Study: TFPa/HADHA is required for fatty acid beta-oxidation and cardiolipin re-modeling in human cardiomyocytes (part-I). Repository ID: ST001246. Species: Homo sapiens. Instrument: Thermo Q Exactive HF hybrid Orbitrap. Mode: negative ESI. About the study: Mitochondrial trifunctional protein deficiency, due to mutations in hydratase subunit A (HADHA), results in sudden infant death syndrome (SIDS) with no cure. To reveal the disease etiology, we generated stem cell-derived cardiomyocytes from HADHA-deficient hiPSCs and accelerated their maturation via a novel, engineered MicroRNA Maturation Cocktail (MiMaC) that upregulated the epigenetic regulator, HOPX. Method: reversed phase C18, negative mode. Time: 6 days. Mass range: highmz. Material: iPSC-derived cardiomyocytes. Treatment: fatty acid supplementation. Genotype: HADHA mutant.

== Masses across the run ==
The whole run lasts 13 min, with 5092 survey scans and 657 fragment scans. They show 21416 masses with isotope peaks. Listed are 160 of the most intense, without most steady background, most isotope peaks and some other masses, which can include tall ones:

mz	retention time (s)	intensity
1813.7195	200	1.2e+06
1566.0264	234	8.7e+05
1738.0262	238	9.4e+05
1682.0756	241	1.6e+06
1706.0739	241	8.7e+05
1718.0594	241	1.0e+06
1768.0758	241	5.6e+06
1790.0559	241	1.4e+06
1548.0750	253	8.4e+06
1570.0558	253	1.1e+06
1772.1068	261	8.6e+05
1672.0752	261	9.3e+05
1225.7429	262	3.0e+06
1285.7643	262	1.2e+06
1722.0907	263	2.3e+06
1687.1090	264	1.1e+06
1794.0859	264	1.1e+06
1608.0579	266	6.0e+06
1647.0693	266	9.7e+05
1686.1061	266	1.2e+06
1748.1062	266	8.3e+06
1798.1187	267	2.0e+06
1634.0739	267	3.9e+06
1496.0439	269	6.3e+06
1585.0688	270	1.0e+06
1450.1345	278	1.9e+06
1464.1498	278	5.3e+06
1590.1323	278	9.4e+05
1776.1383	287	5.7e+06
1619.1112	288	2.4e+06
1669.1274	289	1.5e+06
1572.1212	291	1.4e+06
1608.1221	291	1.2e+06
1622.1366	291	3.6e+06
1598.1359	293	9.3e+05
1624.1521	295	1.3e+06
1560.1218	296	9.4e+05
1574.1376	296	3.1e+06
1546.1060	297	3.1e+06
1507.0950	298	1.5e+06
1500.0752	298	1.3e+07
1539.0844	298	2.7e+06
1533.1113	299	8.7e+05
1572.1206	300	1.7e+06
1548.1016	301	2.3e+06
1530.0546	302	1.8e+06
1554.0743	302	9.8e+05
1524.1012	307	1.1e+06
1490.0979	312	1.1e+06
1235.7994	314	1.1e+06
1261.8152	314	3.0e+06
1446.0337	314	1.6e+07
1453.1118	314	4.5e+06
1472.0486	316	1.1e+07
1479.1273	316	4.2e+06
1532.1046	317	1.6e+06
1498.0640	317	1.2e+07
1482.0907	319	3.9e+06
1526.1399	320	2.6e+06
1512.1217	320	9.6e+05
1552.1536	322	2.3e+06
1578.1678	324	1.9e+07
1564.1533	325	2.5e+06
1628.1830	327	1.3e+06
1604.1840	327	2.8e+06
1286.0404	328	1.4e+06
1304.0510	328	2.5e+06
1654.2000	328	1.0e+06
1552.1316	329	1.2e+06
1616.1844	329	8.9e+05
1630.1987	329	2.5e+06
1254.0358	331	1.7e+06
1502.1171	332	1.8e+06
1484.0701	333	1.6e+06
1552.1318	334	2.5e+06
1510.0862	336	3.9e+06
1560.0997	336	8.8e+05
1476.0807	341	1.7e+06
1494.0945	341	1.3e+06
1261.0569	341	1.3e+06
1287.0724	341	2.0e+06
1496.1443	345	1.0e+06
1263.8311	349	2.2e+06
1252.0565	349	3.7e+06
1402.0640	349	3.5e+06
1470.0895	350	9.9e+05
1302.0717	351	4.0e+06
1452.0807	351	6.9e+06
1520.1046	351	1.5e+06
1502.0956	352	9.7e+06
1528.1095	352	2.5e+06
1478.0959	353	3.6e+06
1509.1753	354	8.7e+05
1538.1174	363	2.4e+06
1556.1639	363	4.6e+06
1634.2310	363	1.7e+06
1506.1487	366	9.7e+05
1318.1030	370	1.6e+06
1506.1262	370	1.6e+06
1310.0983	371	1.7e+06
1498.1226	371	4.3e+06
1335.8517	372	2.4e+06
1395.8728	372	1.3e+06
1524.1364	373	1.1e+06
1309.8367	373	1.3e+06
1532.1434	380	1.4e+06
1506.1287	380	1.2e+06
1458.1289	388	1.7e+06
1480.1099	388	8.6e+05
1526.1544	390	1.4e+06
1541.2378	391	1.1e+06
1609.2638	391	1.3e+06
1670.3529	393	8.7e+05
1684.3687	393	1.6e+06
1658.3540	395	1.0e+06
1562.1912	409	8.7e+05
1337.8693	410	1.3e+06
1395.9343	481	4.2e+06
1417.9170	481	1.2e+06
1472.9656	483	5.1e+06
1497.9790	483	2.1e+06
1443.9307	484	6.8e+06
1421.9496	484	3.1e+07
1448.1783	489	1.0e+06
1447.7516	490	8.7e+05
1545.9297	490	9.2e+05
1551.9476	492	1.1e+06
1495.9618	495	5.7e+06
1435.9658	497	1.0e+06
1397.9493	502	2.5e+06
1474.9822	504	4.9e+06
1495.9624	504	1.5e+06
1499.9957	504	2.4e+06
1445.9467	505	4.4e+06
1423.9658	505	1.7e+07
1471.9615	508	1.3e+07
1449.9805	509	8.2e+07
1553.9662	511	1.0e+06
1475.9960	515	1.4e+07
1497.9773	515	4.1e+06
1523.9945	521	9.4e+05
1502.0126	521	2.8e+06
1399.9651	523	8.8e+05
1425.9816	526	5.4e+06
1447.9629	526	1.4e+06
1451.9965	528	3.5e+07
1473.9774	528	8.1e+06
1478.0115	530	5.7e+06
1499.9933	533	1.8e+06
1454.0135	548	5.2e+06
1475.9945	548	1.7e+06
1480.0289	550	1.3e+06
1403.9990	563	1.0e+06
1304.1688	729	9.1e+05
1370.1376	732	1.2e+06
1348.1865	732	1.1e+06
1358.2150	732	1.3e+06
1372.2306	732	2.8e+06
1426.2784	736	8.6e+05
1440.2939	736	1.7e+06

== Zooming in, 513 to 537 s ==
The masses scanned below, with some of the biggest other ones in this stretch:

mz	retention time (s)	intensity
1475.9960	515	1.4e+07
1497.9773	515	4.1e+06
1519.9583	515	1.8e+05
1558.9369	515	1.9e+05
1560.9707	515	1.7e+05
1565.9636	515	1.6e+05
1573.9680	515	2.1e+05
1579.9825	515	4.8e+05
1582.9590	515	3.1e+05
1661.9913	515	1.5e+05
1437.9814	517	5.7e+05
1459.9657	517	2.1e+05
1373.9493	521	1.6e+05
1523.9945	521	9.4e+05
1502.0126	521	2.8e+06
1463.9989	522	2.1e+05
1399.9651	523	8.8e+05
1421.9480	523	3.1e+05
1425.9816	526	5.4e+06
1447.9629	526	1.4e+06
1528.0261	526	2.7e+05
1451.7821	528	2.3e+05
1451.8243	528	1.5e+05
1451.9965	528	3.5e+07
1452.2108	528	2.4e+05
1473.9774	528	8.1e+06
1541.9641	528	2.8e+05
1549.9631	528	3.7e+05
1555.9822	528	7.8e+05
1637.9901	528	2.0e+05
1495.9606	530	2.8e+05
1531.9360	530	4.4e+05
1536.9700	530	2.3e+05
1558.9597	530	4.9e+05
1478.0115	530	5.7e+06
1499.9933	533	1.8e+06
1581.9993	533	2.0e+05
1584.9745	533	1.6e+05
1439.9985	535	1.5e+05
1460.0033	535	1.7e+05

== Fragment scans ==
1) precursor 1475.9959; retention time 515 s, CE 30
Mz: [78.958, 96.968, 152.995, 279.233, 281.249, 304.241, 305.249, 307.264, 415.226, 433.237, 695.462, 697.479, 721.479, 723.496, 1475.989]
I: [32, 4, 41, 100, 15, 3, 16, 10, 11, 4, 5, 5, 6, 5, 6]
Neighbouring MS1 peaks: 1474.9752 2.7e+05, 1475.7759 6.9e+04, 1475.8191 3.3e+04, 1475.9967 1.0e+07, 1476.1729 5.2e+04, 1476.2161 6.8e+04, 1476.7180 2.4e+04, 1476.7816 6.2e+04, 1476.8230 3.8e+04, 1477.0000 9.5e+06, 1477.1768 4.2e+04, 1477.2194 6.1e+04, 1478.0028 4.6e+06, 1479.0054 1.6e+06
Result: Tentatively the lipid CL 74:8 (C83H146O17P2, [M-H]-). A better scan would help confirm this. Estimated probability 0.69.
Peak assignments:
152.995: C3H6O5P-
279.233: C18H31O2-
281.249: C18H33O2-
305.249: C20H33O2-
307.264: C20H35O2-
415.226: C21H36O6P-
1475.989: C83H145O17P2- precursor

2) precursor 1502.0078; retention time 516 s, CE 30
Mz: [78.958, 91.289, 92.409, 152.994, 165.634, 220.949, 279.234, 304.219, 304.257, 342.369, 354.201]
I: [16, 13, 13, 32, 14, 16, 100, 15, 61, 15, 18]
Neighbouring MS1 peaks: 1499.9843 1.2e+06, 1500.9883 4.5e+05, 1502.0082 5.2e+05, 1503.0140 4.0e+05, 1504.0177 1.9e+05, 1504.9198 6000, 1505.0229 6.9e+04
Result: Tentative composition C85H145O17P2-. The selected precursor is its M+2 isotope peak.

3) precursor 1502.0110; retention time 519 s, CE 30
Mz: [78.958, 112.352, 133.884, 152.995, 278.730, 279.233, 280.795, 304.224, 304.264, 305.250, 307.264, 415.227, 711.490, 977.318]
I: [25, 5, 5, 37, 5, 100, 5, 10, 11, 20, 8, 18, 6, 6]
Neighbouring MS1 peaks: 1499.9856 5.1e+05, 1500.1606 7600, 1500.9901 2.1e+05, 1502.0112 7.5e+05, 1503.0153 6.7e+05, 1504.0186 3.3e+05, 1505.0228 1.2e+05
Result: Tentative composition C85H147O17P2-. Estimated probability 0.55.
Peak assignments:
279.233: C18H31O2-
305.250: C20H33O2-
307.264: C20H35O2-

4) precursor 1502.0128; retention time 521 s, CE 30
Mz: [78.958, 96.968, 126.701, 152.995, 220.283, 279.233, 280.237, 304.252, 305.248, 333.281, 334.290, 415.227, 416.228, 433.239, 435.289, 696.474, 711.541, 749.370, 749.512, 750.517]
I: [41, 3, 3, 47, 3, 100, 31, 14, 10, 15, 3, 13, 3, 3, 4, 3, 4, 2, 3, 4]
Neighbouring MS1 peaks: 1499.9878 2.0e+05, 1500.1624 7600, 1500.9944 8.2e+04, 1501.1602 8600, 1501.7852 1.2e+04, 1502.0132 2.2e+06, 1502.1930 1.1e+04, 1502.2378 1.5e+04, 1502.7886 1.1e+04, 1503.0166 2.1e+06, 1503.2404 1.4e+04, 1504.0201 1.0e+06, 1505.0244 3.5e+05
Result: Tentative composition C85H147O17P2-. Estimated probability 0.55.
Peak assignments:
152.995: C3H6O5P-
279.233: C18H31O2-
305.248: C20H33O2-
333.281: C22H37O2-

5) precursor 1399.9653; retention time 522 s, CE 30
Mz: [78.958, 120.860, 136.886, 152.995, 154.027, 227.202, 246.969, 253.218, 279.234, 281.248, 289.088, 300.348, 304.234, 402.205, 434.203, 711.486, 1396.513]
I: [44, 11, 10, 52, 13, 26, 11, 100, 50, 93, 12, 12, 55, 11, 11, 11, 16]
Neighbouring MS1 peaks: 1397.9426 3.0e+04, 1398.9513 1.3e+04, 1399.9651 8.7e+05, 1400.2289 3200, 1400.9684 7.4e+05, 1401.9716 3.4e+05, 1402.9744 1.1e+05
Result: Tentative composition C77H141O17P2-. Estimated probability 0.71.
Peak assignments:
152.995: C3H6O5P-
154.027: C7H6O4-•
227.202: C14H27O2-
253.218: C16H29O2-
279.234: C18H31O2-
281.248: C18H33O2-
289.088: C19H13O3-
402.205: C23H30O6-•

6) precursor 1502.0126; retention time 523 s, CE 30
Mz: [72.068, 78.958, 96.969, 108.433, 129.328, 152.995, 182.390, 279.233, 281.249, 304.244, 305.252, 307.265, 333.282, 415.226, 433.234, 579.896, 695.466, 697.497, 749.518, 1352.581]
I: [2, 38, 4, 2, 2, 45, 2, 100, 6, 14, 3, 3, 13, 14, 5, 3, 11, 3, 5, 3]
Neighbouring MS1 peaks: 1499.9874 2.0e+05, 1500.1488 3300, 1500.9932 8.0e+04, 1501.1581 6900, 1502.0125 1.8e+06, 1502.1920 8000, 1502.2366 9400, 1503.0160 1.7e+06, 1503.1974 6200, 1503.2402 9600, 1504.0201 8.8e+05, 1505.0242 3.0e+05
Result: Tentative composition C85H147O17P2-. Estimated probability 0.55.
Peak assignments:
152.995: C3H6O5P-
279.233: C18H31O2-
281.249: C18H33O2-
433.234: C21H38O7P-

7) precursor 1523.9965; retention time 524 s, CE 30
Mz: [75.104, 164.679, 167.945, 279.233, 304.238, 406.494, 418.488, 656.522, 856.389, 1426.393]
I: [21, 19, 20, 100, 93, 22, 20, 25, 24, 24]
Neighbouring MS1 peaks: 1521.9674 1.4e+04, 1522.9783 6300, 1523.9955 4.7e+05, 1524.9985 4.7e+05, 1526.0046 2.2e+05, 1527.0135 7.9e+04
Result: Tentative composition C87H145O17P2-.

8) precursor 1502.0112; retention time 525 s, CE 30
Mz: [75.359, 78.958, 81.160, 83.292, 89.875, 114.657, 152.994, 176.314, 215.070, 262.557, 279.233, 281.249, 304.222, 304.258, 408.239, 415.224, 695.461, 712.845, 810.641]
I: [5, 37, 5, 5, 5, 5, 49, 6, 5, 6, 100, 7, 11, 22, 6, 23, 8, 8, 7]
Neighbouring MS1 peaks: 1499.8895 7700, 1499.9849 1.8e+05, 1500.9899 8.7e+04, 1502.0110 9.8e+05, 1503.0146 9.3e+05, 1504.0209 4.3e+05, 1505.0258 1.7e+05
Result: Tentative composition C85H147O17P2-. Estimated probability 0.55.
Peak assignments:
215.070: C6H16O6P-
279.233: C18H31O2-
281.249: C18H33O2-
415.224: C21H36O6P-

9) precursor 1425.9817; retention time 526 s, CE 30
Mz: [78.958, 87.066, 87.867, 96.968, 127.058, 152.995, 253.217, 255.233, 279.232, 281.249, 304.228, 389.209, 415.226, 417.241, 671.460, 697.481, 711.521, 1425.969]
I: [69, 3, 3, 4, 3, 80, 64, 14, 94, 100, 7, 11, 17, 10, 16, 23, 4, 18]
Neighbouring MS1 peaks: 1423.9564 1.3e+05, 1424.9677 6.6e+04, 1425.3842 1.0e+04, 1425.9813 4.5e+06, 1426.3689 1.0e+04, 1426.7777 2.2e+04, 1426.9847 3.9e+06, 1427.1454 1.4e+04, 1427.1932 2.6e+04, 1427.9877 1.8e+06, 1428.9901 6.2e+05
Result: Tentative composition C79H143O17P2-. Estimated probability 0.69. Likely class: Glycerophospholipids.
Peak assignments:
152.995: C3H6O5P-
253.217: C16H29O2-
255.233: C16H31O2-
279.232: C18H31O2-
281.249: C18H33O2-
389.209: C19H34O6P-
417.241: C21H38O6P-
1425.969: C79H143O17P2- precursor

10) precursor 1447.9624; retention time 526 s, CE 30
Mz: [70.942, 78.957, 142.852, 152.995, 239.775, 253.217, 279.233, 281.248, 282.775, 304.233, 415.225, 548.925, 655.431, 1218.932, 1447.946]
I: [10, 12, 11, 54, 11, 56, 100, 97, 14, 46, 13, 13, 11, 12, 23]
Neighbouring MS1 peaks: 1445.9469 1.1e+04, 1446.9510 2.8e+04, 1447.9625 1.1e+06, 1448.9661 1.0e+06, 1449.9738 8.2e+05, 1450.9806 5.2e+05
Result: Tentative composition C79H142NaO17P2-. Another ion of the same compound would help confirm this. Estimated probability 0.78.
Peak assignments:
253.217: C16H29O2-
279.233: C18H31O2-
281.248: C18H33O2-
1447.946: C79H142NaO17P2- precursor

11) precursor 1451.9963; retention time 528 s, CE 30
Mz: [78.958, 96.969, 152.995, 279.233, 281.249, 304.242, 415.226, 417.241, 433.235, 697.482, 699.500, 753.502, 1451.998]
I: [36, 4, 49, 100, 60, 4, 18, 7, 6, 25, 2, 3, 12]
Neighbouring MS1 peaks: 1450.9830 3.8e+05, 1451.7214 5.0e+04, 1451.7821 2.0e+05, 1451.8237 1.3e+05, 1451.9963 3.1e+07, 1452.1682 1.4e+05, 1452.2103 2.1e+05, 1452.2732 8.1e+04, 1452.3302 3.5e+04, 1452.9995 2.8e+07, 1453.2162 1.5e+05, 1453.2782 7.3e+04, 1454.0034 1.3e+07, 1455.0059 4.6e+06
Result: Tentative composition C81H145O17P2-. Estimated probability 0.66.
Peak assignments:
152.995: C3H6O5P-
279.233: C18H31O2-
281.249: C18H33O2-
415.226: C21H36O6P-
417.241: C21H38O6P-
433.235: C21H38O7P-
1451.998: C81H145O17P2- precursor

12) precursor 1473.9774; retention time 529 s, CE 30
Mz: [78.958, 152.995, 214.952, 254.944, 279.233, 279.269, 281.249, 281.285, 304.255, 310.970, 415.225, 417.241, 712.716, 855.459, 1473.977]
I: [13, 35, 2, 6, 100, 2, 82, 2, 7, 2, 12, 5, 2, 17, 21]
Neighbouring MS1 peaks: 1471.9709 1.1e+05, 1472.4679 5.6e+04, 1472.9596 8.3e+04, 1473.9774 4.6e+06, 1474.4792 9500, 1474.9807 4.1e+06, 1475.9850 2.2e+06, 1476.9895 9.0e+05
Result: Tentative composition C83H143O17P2-. Estimated probability 0.64.
Peak assignments:
152.995: C3H6O5P-
279.233: C18H31O2-
281.249: C18H33O2-
415.225: C21H36O6P-
417.241: C21H38O6P-
1473.977: C83H143O17P2- precursor

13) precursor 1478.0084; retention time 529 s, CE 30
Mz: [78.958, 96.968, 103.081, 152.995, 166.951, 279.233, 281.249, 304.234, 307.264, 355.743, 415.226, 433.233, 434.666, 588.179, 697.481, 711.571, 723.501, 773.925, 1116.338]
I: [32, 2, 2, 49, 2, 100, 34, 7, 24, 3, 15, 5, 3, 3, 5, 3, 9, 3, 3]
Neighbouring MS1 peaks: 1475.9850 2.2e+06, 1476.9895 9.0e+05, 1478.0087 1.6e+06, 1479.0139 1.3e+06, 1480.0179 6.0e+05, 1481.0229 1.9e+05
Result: Tentatively the lipid CL 74:8 (C83H146O17P2, [M-H]-). The selected precursor is its M+2 isotope peak. Estimated probability 0.59.

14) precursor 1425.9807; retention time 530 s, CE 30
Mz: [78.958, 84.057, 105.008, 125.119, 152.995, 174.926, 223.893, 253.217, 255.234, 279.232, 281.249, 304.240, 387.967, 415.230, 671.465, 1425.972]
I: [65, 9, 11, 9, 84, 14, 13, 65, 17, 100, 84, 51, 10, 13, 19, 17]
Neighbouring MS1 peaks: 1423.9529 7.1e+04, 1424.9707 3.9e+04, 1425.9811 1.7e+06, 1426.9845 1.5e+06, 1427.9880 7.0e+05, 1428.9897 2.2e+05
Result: Tentative composition C79H143O17P2-. A better scan would help confirm this. Estimated probability 0.73.
Peak assignments:
253.217: C16H29O2-
255.234: C16H31O2-
279.232: C18H31O2-
281.249: C18H33O2-
304.240: C20H32O2-•
1425.972: C79H143O17P2- precursor

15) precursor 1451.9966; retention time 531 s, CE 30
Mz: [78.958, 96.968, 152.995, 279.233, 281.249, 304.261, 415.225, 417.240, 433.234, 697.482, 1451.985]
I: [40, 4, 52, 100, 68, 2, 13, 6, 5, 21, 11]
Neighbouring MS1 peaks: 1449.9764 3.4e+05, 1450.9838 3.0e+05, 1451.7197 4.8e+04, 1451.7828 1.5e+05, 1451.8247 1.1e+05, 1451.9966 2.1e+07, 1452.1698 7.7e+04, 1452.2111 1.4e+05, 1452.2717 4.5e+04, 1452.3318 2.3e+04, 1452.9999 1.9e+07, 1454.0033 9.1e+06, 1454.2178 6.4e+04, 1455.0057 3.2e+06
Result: Tentative composition C81H145O17P2-. Estimated probability 0.66.
Peak assignments:
152.995: C3H6O5P-
279.233: C18H31O2-
281.249: C18H33O2-
415.225: C21H36O6P-
417.240: C21H38O6P-
433.234: C21H38O7P-
1451.985: C81H145O17P2- precursor

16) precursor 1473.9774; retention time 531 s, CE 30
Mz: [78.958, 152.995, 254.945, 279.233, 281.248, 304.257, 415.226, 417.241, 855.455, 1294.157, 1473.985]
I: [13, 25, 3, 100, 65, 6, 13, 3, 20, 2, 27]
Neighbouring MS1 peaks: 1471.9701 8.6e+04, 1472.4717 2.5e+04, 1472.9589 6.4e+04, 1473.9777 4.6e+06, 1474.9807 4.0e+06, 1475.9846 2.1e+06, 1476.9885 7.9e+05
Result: Tentative composition C83H143O17P2-. Estimated probability 0.64.
Peak assignments:
279.233: C18H31O2-
281.248: C18H33O2-
1473.985: C83H143O17P2- precursor

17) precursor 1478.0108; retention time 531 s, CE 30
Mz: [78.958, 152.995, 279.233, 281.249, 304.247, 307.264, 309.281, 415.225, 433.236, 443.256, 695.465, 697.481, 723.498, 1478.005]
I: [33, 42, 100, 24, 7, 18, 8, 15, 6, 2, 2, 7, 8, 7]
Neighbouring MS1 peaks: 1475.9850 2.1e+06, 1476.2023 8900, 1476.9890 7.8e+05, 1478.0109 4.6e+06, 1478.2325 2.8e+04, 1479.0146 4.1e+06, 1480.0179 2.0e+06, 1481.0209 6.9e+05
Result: Tentatively the lipid CL 74:8 (C83H146O17P2, [M-H]-). The selected precursor is its M+2 isotope peak. Estimated probability 0.53.

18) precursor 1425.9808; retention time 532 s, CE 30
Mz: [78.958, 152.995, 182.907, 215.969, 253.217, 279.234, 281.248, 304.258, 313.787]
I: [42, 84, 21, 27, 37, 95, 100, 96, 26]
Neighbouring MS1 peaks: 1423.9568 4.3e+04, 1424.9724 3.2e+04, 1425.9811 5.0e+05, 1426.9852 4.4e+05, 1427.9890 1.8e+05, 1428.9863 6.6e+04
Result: Tentatively the lipid CL 70:5 (C79H144O17P2, [M-H]-). A better scan would help confirm this. Estimated probability 0.69.
Peak assignments:
152.995: C3H6O5P-
253.217: C16H29O2-
279.234: C18H31O2-
281.248: C18H33O2-

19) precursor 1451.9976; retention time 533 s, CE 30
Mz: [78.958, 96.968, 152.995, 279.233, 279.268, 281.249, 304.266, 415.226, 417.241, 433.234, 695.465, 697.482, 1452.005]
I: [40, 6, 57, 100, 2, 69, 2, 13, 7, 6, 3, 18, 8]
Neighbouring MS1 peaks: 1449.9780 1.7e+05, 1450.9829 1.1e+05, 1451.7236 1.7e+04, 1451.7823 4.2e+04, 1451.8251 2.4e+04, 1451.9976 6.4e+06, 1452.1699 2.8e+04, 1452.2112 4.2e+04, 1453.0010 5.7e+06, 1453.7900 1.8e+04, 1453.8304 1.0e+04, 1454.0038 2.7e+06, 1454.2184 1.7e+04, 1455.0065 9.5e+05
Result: Tentative composition C81H145O17P2-. Estimated probability 0.66.
Peak assignments:
152.995: C3H6O5P-
279.233: C18H31O2-
281.249: C18H33O2-
417.241: C21H38O6P-
1452.005: C81H145O17P2- precursor

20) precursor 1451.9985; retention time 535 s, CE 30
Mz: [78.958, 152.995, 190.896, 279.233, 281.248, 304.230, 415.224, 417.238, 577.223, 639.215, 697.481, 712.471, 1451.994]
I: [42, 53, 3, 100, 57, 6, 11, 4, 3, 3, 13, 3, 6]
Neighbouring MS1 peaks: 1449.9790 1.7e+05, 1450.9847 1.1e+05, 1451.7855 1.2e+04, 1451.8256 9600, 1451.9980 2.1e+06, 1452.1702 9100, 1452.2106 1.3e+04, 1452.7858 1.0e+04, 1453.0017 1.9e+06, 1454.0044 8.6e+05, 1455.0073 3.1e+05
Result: Tentative composition C81H145O17P2-. Estimated probability 0.66.
Peak assignments:
279.233: C18H31O2-
281.248: C18H33O2-
415.224: C21H36O6P-
1451.994: C81H145O17P2- precursor

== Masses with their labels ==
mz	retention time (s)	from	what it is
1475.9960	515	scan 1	tentatively CL 74:8, C83H146O17P2 [M-H]-
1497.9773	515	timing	probably [M+Na-2H]- of the molecule that gives 1475.9960 (tentatively CL 74:8)
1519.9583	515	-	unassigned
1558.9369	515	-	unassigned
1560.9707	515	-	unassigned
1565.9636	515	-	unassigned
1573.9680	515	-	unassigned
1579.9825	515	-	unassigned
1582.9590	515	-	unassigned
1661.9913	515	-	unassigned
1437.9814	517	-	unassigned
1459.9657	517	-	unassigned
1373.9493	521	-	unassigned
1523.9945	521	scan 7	tentatively C87H145O17P2-
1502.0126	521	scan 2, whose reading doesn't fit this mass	unassigned
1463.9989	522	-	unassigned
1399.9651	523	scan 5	tentatively C77H141O17P2-
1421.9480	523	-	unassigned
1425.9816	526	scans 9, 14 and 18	tentatively CL 70:5, C79H144O17P2 [M-H]-
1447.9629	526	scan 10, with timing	probably [M+Na-2H]- of the molecule that gives 1425.9816 (tentatively CL 70:5)
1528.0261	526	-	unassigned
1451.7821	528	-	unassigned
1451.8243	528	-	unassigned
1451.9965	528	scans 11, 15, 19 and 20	tentatively C81H145O17P2-
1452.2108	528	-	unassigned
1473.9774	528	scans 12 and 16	tentatively C83H143O17P2-, which with 1541.9641 and 1555.9822 fits [M-H]- of C83H144O17P2
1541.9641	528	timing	probably [M-H+HCOONa]- of the molecule that gives 1473.9774 (tentatively C83H144O17P2)
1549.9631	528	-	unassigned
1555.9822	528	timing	probably [M-H+CH3COONa]- of the molecule that gives 1473.9774 (tentatively C83H144O17P2)
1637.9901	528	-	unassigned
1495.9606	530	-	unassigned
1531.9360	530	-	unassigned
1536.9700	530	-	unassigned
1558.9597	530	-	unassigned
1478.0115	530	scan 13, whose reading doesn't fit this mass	unassigned
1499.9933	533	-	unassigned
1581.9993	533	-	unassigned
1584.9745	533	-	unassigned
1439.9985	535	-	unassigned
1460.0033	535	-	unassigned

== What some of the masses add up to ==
- At 515 s, 2 masses probably come from one molecule, tentatively CL 74:8 (C83H146O17P2): 1475.9960 [M-H]- and 1497.9773 [M+Na-2H]-.
- At 526 s, 2 masses probably come from one molecule, tentatively CL 70:5 (C79H144O17P2): 1425.9816 [M-H]- and 1447.9629 [M+Na-2H]-.
- At 528 s, 3 masses probably come from one molecule, C83H144O17P2: 1473.9774 [M-H]-, 1541.9641 [M-H+HCOONa]- and 1555.9822 [M-H+CH3COONa]-.